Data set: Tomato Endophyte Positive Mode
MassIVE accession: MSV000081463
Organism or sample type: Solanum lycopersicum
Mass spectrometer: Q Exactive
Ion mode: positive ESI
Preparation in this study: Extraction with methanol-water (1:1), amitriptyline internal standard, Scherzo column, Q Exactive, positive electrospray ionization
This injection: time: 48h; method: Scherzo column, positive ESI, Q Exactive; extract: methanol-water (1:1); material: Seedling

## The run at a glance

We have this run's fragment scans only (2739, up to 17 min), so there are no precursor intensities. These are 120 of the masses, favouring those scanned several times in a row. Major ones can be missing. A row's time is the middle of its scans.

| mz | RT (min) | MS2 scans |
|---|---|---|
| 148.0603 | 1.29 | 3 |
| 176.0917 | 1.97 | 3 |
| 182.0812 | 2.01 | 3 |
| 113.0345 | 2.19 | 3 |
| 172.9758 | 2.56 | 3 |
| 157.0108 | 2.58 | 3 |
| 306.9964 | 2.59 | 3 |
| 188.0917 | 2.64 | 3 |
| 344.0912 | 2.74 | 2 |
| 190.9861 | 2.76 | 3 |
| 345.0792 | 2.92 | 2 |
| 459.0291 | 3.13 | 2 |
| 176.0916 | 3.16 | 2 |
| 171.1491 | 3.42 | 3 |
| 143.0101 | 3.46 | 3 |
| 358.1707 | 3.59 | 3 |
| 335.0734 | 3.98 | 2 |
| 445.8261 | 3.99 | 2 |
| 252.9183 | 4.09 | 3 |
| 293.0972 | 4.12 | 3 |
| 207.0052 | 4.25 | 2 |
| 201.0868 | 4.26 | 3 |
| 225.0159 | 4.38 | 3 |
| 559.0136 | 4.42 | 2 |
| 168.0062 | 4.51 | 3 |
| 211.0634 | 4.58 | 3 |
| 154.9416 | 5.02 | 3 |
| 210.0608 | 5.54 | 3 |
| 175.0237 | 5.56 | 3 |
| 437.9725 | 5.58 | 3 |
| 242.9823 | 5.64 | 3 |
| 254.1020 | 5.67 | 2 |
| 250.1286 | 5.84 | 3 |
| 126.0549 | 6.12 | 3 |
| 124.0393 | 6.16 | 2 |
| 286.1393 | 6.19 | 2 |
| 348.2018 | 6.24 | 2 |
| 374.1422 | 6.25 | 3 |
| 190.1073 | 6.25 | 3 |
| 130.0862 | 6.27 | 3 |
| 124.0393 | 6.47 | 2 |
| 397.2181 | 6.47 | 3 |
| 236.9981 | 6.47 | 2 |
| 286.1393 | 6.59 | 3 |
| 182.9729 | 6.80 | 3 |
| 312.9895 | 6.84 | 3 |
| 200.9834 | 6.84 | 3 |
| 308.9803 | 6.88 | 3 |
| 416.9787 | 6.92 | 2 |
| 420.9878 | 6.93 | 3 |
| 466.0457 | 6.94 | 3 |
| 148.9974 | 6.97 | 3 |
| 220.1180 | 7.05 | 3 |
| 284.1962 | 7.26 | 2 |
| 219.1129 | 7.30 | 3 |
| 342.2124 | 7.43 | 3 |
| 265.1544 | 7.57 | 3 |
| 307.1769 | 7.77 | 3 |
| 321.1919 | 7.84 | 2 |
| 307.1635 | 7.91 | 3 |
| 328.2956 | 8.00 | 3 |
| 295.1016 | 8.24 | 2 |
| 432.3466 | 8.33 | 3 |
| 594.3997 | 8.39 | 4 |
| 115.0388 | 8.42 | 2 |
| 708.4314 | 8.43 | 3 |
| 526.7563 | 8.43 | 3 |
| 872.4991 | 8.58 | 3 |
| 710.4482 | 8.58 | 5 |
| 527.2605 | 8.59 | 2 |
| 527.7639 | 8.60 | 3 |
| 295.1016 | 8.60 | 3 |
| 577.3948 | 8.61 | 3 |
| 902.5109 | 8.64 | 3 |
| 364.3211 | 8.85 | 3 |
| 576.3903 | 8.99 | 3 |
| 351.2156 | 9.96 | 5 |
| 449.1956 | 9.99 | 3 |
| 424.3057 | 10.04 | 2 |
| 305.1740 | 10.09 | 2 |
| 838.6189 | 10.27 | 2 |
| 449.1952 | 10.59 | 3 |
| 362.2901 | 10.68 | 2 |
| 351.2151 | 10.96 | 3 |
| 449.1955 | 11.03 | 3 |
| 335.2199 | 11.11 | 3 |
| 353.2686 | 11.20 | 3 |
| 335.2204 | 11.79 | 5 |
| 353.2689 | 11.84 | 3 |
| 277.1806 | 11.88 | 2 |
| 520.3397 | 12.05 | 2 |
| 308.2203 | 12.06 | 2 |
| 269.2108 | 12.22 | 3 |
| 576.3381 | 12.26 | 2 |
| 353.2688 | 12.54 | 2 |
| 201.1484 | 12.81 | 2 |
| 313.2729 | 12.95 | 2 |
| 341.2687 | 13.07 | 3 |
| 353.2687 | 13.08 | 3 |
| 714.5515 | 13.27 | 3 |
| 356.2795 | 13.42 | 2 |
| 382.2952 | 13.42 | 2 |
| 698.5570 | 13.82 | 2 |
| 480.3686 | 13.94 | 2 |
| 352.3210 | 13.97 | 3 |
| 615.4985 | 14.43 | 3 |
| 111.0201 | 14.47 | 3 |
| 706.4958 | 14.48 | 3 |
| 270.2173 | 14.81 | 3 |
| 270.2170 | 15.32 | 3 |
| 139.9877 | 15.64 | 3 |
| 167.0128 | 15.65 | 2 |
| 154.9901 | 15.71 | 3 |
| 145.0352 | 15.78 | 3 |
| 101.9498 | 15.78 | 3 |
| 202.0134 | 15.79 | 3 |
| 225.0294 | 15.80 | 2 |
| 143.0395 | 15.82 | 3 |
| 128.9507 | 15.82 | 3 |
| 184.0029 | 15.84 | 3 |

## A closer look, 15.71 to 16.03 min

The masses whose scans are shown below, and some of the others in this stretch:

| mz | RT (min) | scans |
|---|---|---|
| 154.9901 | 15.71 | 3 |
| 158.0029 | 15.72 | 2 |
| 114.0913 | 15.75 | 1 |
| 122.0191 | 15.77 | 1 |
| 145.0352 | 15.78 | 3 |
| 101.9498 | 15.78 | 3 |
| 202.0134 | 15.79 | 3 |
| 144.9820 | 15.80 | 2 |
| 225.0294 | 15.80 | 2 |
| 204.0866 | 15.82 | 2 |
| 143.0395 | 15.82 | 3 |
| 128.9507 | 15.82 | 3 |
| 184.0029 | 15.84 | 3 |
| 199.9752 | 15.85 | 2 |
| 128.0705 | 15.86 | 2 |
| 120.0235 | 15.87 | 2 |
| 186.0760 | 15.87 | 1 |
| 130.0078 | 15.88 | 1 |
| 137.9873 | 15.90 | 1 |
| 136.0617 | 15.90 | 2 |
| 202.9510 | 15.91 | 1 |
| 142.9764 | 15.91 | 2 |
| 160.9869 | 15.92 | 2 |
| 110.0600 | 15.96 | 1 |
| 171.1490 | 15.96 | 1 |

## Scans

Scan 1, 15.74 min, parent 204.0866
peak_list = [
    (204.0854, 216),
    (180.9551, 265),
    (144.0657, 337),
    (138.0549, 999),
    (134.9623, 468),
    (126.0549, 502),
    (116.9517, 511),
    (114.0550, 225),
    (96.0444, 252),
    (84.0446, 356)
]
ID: The ion is C8H14NO5+. (p = 0.99).
Assigned peaks:
204.0854 = C8H14NO5+ (precursor)
144.0657 = C6H10NO3+ (C2H4O2 lost)
138.0549 = C7H8NO2+
126.0549 = C6H8NO2+ (C2H6O3 lost)
114.0550 = C5H8NO2+ (C3H6O3 lost)
96.0444 = C5H6NO+ (C3H8O4 lost)
84.0446 = C4H6NO+ (C4H8O4 lost)

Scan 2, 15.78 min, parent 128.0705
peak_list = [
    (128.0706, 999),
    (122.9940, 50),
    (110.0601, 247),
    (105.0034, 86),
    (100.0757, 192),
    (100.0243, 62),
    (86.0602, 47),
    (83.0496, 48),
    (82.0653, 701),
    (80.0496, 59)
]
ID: The ion is C6H10NO2+. (p = 0.97).
Assigned peaks:
128.0706 = C6H10NO2+ (precursor)
110.0601 = C6H8NO+ (H2O lost)
100.0757 = C5H10NO+ (CO lost)
86.0602 = C4H8NO+ (C2H2O lost)
83.0496 = C5H7O+ (CH3NO lost)
82.0653 = C5H8N+ (CH2O2 lost)
80.0496 = C5H6N+ (CH4O2 lost)

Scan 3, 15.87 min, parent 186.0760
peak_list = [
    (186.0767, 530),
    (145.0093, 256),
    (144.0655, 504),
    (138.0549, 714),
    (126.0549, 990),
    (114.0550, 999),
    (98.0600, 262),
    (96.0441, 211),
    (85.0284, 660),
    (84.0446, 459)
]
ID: The ion is C8H12NO4+. (p = 1.00).
Assigned peaks:
186.0767 = C8H12NO4+ (precursor)
144.0655 = C6H10NO3+ (C2H2O lost)
138.0549 = C7H8NO2+ (CH4O2 lost)
126.0549 = C6H8NO2+ (C2H4O2 lost)
114.0550 = C5H8NO2+ (C3H4O2 lost)
98.0600 = C5H8NO+ (C3H4O3 lost)
96.0441 = C5H6NO+ (C3H6O3 lost)
85.0284 = C4H5O2+ (C4H7NO2 lost)
84.0446 = C4H6NO+ (C4H6O3 lost)

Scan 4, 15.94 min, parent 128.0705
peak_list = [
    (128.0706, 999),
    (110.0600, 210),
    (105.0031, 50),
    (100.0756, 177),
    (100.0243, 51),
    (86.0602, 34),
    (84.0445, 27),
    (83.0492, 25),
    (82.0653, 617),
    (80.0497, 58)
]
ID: The ion is C6H10NO2+. (p = 1.00).
Assigned peaks:
128.0706 = C6H10NO2+ (precursor)
110.0600 = C6H8NO+ (H2O lost)
100.0756 = C5H10NO+ (CO lost)
86.0602 = C4H8NO+ (C2H2O lost)
84.0445 = C4H6NO+ (C2H4O lost)
83.0492 = C5H7O+ (CH3NO lost)
82.0653 = C5H8N+ (CH2O2 lost)
80.0497 = C5H6N+ (CH4O2 lost)

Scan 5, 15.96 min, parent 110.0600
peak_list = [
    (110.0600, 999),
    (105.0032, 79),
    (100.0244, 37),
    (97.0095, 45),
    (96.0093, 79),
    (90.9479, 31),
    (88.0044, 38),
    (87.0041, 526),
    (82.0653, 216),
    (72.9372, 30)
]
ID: Best ion formula, uncertain: C6H8NO+.

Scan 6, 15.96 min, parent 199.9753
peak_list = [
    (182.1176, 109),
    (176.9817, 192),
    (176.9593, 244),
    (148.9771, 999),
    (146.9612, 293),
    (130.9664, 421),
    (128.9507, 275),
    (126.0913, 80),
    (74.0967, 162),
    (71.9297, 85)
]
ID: Likely inorganic or metal-containing ion. (p = 0.80)

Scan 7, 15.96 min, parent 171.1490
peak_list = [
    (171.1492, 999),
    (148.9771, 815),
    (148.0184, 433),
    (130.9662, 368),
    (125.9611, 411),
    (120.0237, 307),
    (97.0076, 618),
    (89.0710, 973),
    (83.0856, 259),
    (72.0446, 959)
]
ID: [M+H]+ of C9H18N2O; a weak lead is 3-Cyclohexyl-1,1-dimethylurea, CN(C)C(=O)NC1CCCCC1 or something close to it. Much of the strong signal is not assigned to this ion.

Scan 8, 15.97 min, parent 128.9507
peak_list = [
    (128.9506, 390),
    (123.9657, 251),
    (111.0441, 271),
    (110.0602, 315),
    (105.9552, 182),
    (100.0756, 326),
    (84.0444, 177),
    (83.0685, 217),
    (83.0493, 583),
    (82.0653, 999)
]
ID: Not annotated.

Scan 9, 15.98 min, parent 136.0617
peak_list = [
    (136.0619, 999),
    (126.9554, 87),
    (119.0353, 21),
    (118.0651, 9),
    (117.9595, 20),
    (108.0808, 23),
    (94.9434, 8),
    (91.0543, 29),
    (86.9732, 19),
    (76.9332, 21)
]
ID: The ion is C5H6N5+.

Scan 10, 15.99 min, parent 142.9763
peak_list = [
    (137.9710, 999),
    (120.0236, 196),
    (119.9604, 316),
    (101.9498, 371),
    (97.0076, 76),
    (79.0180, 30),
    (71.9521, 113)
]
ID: Likely inorganic or metal-containing ion. (p = 0.80)

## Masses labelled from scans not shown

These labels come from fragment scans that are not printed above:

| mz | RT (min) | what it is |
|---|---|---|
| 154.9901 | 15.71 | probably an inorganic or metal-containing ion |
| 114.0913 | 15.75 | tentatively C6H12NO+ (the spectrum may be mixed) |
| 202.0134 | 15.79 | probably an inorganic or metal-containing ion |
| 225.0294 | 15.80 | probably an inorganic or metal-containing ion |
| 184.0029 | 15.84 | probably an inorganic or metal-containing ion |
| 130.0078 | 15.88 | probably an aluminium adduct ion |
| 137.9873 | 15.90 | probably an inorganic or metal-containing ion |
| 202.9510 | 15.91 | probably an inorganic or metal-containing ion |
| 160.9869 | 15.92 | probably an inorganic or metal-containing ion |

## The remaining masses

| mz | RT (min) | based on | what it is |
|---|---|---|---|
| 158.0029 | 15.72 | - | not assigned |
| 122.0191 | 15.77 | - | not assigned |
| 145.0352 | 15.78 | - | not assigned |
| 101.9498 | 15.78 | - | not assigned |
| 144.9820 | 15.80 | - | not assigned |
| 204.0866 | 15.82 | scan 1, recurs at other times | C8H14NO5+ (perhaps background, or a peak's tail) |
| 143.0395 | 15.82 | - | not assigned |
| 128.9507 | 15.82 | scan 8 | not assigned |
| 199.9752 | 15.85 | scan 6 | probably an inorganic or metal-containing ion |
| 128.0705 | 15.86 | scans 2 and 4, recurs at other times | C6H10NO2+ (perhaps background, or a peak's tail) |
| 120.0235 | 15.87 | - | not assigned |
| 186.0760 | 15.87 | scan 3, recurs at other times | C8H12NO4+ (perhaps background, or a peak's tail) |
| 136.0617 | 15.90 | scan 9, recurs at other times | probably C5H6N5+ (perhaps background, or a peak's tail) |
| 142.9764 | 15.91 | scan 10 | probably an inorganic or metal-containing ion |
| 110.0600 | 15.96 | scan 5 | tentatively C6H8NO+ |
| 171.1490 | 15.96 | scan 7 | tentatively 3-Cyclohexyl-1,1-dimethylurea or an isomer, C9H18N2O [M+H]+ (the spectrum may be mixed) |